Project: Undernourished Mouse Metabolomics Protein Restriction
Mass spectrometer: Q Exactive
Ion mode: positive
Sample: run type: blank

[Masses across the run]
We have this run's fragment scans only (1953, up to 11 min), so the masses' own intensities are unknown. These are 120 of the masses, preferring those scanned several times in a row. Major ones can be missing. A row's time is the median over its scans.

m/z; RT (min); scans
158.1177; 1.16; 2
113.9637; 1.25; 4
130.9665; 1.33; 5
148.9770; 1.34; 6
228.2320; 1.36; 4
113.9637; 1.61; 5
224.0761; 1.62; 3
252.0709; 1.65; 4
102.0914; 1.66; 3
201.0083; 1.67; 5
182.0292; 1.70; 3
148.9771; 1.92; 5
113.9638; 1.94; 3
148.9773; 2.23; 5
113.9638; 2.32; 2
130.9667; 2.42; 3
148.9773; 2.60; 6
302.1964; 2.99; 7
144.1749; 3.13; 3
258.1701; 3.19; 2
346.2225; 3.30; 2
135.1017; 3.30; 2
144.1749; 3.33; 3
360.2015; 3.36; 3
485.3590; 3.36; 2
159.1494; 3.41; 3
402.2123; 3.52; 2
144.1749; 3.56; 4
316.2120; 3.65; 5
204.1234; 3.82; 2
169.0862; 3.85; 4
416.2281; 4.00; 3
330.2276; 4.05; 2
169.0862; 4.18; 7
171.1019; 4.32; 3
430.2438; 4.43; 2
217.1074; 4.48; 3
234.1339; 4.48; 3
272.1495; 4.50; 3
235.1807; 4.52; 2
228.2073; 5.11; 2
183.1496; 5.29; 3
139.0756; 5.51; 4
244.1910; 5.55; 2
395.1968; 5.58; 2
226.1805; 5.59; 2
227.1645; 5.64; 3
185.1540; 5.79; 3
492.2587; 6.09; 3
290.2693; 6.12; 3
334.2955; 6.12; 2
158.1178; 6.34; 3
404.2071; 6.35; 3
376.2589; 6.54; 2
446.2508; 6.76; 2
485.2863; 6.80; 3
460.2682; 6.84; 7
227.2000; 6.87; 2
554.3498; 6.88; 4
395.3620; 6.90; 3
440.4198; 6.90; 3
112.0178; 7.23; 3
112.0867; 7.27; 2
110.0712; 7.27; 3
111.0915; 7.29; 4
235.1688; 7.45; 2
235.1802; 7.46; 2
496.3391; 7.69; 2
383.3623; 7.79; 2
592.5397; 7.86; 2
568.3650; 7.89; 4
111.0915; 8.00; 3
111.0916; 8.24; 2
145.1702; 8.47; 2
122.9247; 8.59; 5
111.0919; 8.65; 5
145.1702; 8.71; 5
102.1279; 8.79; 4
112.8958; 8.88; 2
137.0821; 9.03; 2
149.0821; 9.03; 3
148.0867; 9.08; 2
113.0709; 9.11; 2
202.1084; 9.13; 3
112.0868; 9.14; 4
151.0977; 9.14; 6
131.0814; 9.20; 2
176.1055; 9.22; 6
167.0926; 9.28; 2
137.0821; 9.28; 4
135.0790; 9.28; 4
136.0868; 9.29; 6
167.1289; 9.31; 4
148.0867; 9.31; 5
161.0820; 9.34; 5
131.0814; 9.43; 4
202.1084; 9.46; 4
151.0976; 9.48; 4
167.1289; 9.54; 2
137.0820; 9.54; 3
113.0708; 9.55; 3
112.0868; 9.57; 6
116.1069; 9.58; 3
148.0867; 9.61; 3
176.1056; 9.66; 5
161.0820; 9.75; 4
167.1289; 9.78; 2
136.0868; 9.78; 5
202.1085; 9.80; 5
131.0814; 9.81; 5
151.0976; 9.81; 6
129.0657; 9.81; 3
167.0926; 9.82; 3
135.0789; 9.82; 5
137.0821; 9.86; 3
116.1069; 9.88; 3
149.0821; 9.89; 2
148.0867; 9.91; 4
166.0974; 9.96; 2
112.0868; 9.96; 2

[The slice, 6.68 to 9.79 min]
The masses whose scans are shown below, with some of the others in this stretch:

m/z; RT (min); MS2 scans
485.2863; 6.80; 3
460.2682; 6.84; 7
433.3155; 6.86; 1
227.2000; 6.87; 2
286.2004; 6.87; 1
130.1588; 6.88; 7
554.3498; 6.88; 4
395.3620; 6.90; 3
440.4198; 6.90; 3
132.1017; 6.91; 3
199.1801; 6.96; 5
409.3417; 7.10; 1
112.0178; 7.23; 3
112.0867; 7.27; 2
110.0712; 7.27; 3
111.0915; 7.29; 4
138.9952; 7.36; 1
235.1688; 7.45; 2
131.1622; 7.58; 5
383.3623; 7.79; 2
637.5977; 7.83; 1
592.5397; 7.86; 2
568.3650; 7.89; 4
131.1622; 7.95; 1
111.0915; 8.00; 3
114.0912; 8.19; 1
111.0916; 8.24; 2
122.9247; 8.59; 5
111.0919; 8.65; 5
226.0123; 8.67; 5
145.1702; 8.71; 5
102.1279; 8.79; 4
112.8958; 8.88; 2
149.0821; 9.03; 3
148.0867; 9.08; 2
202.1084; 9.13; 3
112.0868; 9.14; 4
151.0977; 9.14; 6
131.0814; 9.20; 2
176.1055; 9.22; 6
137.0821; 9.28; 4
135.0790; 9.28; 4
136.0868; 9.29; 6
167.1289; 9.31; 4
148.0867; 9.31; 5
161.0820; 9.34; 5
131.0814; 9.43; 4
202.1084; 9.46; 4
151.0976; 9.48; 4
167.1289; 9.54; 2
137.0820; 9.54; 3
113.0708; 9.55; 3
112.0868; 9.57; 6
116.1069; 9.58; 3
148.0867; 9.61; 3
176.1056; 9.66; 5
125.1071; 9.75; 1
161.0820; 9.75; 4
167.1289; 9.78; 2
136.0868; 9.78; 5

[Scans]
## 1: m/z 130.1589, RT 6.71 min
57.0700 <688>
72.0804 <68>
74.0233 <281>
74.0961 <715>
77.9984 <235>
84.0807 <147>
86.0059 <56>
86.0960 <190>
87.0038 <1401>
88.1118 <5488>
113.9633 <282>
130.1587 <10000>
Ion formula C8H20N+; adduct and structure open. Confidence 1.00. Likely class: Organonitrogen compounds. Possibly formed in the source.
Fragment ions: 57.0700: C4H9+; 74.0961: C4H12N+; 88.1118: C5H14N+; 130.1587: C8H20N+ precursor

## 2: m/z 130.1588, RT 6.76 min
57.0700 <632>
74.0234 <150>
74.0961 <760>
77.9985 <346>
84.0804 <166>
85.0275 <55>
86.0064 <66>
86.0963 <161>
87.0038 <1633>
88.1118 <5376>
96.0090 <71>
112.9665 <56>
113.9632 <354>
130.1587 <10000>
Ion formula C8H20N+; adduct and structure open. Confidence 1.00. Likely class: Organonitrogen compounds. Possibly formed in the source.
Fragment ions: 57.0700: C4H9+; 74.0961: C4H12N+; 88.1118: C5H14N+; 130.1587: C8H20N+ precursor

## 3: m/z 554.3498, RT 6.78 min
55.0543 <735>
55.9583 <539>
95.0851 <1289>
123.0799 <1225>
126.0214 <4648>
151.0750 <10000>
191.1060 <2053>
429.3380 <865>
C30H52NO6S+; most likely C30H51NO6S as [M+H]+. No structure assigned. Confidence 0.95. Likely class: Prenol lipids.
Possible structures for C30H51NO6S [M+H]+ (probability): Cc1c(O)cc2c(c1C)OC(C)(CCCC(C)CCCC(C)CCCC(C)C(=O)NCCS(=O)(=O)O)CC2 (in silico): 21%; not listed: 79%
Fragment ions: 55.0543: C4H7+; 95.0851: C7H11+; 123.0799: C8H11O+; 126.0214: C2H8NO3S+; 151.0750: C9H11O2+; 191.1060: C12H15O2+; 429.3380: C25H49O3S+

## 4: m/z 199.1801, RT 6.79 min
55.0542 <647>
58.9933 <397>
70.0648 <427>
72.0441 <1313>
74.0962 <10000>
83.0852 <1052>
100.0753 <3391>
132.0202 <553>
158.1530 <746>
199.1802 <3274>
C11H23N2O+; most likely C11H22N2O as [M+H]+. No structure assigned. Confidence 0.95. Likely class: Organic carbonic acids and derivatives.
Possible structures for C11H22N2O [M+H]+ (probability): 3-cyclohexyl-1,1-diethylurea, CCN(CC)C(=O)NC1CCCCC1: 20%; not listed: 80%
Fragment ions: 55.0542: C4H7+; 70.0648: C4H8N+; 72.0441: C3H6NO+; 74.0962: C4H12N+; 83.0852: C6H11+; 100.0753: C5H10NO+; 158.1530: C9H20NO+; 199.1802: C11H23N2O+ precursor

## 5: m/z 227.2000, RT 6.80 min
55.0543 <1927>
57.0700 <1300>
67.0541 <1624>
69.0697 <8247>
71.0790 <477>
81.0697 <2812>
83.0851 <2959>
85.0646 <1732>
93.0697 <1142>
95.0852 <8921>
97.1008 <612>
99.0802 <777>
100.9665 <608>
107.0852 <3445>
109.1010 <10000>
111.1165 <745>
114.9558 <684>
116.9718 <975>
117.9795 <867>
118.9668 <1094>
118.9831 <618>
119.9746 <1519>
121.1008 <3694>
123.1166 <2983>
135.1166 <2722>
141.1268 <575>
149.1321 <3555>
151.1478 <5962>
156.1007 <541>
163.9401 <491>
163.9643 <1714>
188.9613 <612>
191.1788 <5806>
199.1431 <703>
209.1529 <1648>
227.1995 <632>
C14H27O2+; most likely C14H26O2 as [M+H]+. No structure assigned. Confidence 0.93.
Fragment ions: 55.0543: C4H7+; 57.0700: C4H9+; 67.0541: C5H7+; 69.0697: C5H9+; 81.0697: C6H9+; 83.0851: C6H11+; 85.0646: C5H9O+; 93.0697: C7H9+; 95.0852: C7H11+; 97.1008: C7H13+; 99.0802: C6H11O+; 107.0852: C8H11+; 109.1010: C8H13+; 111.1165: C8H15+; 121.1008: C9H13+; 123.1166: C9H15+; 141.1268: C9H17O+; 149.1321: C11H17+; 151.1478: C11H19+; 191.1788: C14H23+; 227.1995: C14H27O2+ precursor

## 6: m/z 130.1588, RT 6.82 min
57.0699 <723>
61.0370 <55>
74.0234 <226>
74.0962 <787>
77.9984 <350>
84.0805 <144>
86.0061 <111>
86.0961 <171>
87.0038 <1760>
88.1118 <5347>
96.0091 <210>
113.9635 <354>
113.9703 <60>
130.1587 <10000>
Ion formula C8H20N+; adduct and structure open. Confidence 1.00. Likely class: Organonitrogen compounds. Possibly formed in the source.
Fragment ions: 57.0699: C4H9+; 74.0962: C4H12N+; 88.1118: C5H14N+; 130.1587: C8H20N+ precursor

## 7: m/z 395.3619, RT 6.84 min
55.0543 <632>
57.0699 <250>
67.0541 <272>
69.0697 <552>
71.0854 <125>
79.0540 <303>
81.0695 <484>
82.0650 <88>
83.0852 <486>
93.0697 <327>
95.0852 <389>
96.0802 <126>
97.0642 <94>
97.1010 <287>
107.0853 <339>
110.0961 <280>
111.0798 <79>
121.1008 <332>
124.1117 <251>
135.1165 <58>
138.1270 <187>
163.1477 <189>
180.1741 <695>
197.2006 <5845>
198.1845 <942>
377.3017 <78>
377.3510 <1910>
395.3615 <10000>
Ion formula probably C24H47N2O2+. Confidence 0.78.
Fragment ions: 55.0543: C4H7+; 57.0699: C4H9+; 67.0541: C5H7+; 69.0697: C5H9+; 79.0540: C6H7+; 81.0695: C6H9+; 83.0852: C6H11+; 93.0697: C7H9+; 95.0852: C7H11+; 97.1010: C7H13+; 107.0853: C8H11+; 110.0961: C7H12N+; 121.1008: C9H13+; 124.1117: C8H14N+; 180.1741: C12H22N+; 197.2006: C12H25N2+; 198.1845: C12H24NO+; 377.3510: C24H45N2O+; 395.3615: C24H47N2O2+ precursor

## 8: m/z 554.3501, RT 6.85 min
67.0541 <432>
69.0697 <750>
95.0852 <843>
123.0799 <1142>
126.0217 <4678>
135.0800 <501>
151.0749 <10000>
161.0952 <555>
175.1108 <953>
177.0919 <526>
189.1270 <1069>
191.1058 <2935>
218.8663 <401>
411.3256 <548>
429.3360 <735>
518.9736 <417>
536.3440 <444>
C30H52NO6S+; most likely C30H51NO6S as [M+H]+. No structure assigned. Confidence 0.95. Likely class: Prenol lipids.
Possible structures for C30H51NO6S [M+H]+ (probability): Cc1c(O)cc2c(c1C)OC(C)(CCCC(C)CCCC(C)CCCC(C)C(=O)NCCS(=O)(=O)O)CC2 (in silico): 20%; not listed: 80%
Fragment ions: 67.0541: C5H7+; 69.0697: C5H9+; 95.0852: C7H11+; 123.0799: C8H11O+; 126.0217: C2H8NO3S+; 135.0800: C9H11O+; 151.0749: C9H11O2+; 161.0952: C11H13O+; 175.1108: C12H15O+; 189.1270: C13H17O+; 191.1058: C12H15O2+; 411.3256: C28H43O2+; 429.3360: C28H45O3+

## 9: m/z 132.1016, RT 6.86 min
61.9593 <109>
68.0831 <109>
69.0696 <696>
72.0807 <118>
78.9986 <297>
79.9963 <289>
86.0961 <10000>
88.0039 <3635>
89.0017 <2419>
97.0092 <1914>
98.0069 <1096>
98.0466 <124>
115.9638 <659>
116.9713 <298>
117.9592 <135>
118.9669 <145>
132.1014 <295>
C6H14NO2+; most likely C6H13NO2 as [M+H]+. No structure assigned. Confidence 1.00. Likely class: Carboxylic acids and derivatives.
Possible structures for C6H13NO2 [M+H]+ (probability): Leucine, CC(C)CC(N)C(=O)O: 13%; Isoleucine, CCC(C)C(N)C(=O)O: 6%; Norleucine, CCCCC(N)C(=O)O: 4%; not listed: 77%
Fragment ions: 69.0696: C5H9+; 86.0961: C5H12N+; 132.1014: C6H14NO2+ precursor

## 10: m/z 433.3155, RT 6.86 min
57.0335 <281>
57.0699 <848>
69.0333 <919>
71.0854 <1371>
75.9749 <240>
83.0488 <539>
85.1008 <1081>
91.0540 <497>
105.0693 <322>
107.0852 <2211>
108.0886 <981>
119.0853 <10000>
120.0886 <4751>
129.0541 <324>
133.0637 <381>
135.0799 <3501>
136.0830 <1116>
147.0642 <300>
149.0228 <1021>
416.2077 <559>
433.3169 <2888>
By mass alone: 135.0799 C9H11O+, 119.0853 C9H11+, 107.0852 C8H11+, 85.1008 C6H13+, 83.0488 C5H7O+, 71.0854 C5H11+, 69.0333 C4H5O+, 57.0699 C4H9+.

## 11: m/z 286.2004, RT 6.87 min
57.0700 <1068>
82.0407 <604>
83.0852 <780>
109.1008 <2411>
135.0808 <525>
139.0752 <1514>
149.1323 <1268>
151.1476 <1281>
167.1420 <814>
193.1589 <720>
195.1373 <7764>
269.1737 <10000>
Ion formula C15H28NO4+; adduct and structure open. Confidence 1.00.
Fragment ions: 57.0700: C4H9+; 83.0852: C6H11+; 109.1008: C8H13+; 135.0808: C9H11O+; 139.0752: C8H11O2+; 149.1323: C11H17+; 151.1476: C11H19+; 167.1420: C11H19O+; 193.1589: C13H21O+; 195.1373: C12H19O2+; 269.1737: C15H25O4+

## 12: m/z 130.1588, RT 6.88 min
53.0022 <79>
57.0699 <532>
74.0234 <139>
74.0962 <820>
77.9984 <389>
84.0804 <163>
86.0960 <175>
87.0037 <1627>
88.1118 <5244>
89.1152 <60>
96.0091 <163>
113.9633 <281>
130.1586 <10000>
Ion formula C8H20N+; adduct and structure open. Confidence 1.00. Likely class: Organonitrogen compounds. Possibly formed in the source.
Fragment ions: 57.0699: C4H9+; 74.0962: C4H12N+; 88.1118: C5H14N+; 130.1586: C8H20N+ precursor

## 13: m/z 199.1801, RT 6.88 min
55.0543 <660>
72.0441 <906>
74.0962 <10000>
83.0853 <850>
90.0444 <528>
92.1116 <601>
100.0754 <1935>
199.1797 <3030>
C11H23N2O+; most likely C11H22N2O as [M+H]+. No structure assigned. Confidence 0.96. Likely class: Organic carbonic acids and derivatives.
Possible structures for C11H22N2O [M+H]+ (probability): 3-cyclohexyl-1,1-diethylurea, CCN(CC)C(=O)NC1CCCCC1: 20%; not listed: 80%
Fragment ions: 55.0543: C4H7+; 72.0441: C3H6NO+; 74.0962: C4H12N+; 83.0853: C6H11+; 100.0754: C5H10NO+; 199.1797: C11H23N2O+ precursor

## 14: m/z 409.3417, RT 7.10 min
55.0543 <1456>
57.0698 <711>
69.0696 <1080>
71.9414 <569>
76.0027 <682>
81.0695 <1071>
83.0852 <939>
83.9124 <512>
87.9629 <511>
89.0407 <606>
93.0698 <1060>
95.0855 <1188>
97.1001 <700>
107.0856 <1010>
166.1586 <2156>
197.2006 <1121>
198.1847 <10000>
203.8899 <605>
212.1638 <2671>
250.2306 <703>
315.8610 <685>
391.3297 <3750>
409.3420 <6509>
Ion formula C24H45N2O3+; adduct and structure open. Confidence 0.99.
Fragment ions: 55.0543: C4H7+; 57.0698: C4H9+; 69.0696: C5H9+; 76.0027: CH2NO3+; 81.0695: C6H9+; 83.0852: C6H11+; 93.0698: C7H9+; 95.0855: C7H11+; 97.1001: C7H13+; 107.0856: C8H11+; 166.1586: C11H20N+; 197.2006: C12H25N2+; 198.1847: C12H24NO+; 212.1638: C12H22NO2+; 391.3297: C24H43N2O2+; 409.3420: C24H45N2O3+ precursor

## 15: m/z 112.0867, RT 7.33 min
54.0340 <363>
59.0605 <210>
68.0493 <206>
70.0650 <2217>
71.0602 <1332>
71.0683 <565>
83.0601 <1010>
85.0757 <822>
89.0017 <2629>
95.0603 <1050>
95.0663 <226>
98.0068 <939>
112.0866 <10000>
Ion formula C5H10N3+; adduct and structure open. Confidence 1.00. Likely class: Azoles.
Fragment ions: 54.0340: C3H4N+; 59.0605: C2H7N2+; 68.0493: C4H6N+; 70.0650: C4H8N+; 71.0602: C3H7N2+; 83.0601: C4H7N2+; 85.0757: C4H9N2+; 95.0603: C5H7N2+; 112.0866: C5H10N3+ precursor

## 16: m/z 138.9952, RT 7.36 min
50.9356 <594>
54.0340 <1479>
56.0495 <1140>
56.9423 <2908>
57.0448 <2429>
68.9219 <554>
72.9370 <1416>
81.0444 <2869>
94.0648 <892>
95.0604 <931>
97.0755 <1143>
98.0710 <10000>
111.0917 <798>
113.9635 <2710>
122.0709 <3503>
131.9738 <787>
Unassigned.

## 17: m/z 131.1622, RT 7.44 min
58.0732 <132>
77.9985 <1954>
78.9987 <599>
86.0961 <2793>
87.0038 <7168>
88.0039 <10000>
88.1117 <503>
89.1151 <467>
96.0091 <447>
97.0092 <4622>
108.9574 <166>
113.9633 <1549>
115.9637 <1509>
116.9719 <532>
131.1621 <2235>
Ion formula C8H20N+; adduct and structure open. The selected precursor is its M+1 isotope peak.

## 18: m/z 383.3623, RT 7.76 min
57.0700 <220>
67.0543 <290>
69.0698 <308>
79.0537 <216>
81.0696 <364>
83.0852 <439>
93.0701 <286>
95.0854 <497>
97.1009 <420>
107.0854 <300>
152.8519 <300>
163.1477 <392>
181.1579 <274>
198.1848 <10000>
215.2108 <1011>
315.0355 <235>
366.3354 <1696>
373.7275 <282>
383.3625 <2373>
C23H47N2O2+; most likely C23H46N2O2 as [M+H]+. No structure assigned. Confidence 0.98. Likely class: Fatty Acyls.
Possible structures for C23H46N2O2 [M+H]+ (probability): CCCCCCCCCCC(=O)NCCCCCCCCCCCC(N)=O (in silico): 16%; not listed: 84%
Fragment ions: 83.0852: C6H11+; 95.0854: C7H11+; 97.1009: C7H13+; 198.1848: C12H24NO+; 215.2108: C12H27N2O+; 366.3354: C23H44NO2+; 383.3625: C23H47N2O2+ precursor

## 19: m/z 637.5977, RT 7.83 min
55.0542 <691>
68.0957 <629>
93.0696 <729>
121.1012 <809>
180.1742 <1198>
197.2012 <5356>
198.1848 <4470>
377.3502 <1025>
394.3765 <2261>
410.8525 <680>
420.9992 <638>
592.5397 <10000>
Mass differences fit C2H7N to 592.5397. By mass alone: 121.1012 C9H13+, 93.0696 C7H9+, 55.0542 C4H7+.

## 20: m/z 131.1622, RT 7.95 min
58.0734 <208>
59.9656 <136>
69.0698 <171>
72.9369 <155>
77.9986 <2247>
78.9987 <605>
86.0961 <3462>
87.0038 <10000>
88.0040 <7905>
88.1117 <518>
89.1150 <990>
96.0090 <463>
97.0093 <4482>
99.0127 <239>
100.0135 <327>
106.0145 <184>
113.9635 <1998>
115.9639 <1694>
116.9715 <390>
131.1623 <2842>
Ion formula C8H20N+; adduct and structure open. The selected precursor is its M+1 isotope peak.

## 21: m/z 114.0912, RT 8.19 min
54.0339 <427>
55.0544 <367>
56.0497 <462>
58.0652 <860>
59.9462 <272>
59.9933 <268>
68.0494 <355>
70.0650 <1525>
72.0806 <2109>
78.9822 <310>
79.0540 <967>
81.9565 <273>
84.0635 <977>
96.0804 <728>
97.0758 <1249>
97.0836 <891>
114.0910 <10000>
[M+H]+ of C6H11NO; best candidate, uncertain: Caprolactam, OC1=NCCCCC1. Confidence 0.59.
Possible structures for C6H11NO [M+H]+ (probability): Caprolactam, OC1=NCCCCC1: 59%; not listed: 41%
Fragment ions: 54.0339: C3H4N+; 55.0544: C4H7+; 56.0497: C3H6N+; 58.0652: C3H8N+; 68.0494: C4H6N+; 70.0650: C4H8N+; 72.0806: C4H10N+; 79.0540: C6H7+; 96.0804: C6H10N+; 114.0910: C6H12NO+ precursor

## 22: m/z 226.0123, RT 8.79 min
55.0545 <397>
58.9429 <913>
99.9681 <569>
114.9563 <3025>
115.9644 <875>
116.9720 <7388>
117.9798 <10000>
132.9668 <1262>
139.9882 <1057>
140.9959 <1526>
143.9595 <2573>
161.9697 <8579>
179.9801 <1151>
Likely inorganic or metal-containing ion. Confidence 0.80.

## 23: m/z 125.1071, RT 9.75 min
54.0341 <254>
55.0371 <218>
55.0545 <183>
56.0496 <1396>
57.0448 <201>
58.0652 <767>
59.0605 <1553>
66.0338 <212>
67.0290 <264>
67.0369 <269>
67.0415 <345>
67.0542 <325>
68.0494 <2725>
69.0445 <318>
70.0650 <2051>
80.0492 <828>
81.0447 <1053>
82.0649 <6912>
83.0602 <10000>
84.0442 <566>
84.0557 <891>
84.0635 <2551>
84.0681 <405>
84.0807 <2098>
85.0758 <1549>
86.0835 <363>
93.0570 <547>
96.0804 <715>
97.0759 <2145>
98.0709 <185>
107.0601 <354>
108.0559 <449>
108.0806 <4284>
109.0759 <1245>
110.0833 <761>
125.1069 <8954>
Ion formula C7H13N2+; adduct and structure open. Confidence 0.99.
Fragment ions: 56.0496: C3H6N+; 58.0652: C3H8N+; 59.0605: C2H7N2+; 68.0494: C4H6N+; 70.0650: C4H8N+; 80.0492: C5H6N+; 81.0447: C4H5N2+; 82.0649: C5H8N+; 83.0602: C4H7N2+; 84.0807: C5H10N+; 85.0758: C4H9N2+; 96.0804: C6H10N+; 97.0759: C5H9N2+; 108.0806: C7H10N+; 109.0759: C6H9N2+; 125.1069: C7H13N2+ precursor

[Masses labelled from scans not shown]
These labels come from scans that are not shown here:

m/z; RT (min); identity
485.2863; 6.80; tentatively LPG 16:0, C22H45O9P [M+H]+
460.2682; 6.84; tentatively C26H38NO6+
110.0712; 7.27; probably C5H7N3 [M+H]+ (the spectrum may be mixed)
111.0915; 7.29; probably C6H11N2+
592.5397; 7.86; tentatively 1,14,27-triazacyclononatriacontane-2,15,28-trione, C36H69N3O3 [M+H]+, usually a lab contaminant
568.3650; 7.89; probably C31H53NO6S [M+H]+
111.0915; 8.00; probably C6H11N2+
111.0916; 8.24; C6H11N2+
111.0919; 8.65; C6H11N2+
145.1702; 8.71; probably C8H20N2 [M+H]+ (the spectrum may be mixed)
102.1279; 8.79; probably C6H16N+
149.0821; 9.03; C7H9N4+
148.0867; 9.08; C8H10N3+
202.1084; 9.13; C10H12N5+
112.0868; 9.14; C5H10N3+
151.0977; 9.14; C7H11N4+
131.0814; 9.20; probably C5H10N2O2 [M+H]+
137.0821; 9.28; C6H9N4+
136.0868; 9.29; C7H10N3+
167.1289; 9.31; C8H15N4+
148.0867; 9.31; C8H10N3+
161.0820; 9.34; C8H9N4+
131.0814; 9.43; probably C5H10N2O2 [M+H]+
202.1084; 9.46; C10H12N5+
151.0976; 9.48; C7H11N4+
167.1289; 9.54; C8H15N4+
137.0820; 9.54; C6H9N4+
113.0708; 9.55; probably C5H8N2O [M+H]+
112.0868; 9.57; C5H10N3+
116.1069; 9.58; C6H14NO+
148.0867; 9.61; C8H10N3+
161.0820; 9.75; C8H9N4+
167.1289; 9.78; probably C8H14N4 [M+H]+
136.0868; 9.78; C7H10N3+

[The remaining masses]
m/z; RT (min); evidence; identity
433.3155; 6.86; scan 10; unlabelled
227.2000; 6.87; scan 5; probably C14H26O2 [M+H]+
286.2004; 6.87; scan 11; C15H28NO4+
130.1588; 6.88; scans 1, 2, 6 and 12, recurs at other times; C8H20N+ (perhaps background, or a peak's tail)
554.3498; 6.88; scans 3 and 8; probably C30H51NO6S [M+H]+
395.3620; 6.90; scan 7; tentatively C24H47N2O2+
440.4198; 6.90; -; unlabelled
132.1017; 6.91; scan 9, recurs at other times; probably C6H13NO2 [M+H]+ (perhaps background, or a peak's tail)
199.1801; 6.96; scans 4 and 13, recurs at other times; probably C11H22N2O [M+H]+ (perhaps background, or a peak's tail)
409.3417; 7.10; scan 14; C24H45N2O3+
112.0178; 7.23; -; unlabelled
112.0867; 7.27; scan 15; C5H10N3+
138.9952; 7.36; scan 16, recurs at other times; unlabelled (perhaps background, or a peak's tail)
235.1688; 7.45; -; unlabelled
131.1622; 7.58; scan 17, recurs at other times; perhaps an isotope peak of C8H20N+ (perhaps background, or a peak's tail)
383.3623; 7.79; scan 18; probably C23H46N2O2 [M+H]+
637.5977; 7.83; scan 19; unlabelled
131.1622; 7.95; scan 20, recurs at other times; perhaps an isotope peak of C8H20N+ (perhaps background, or a peak's tail)
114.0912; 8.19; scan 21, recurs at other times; tentatively Caprolactam, C6H11NO [M+H]+, usually a lab contaminant (perhaps background, or a peak's tail)
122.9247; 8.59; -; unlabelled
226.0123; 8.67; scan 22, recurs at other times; probably an inorganic or metal-containing ion (perhaps background, or a peak's tail)
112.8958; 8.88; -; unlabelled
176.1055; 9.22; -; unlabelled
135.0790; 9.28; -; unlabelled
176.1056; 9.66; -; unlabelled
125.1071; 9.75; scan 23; C7H13N2+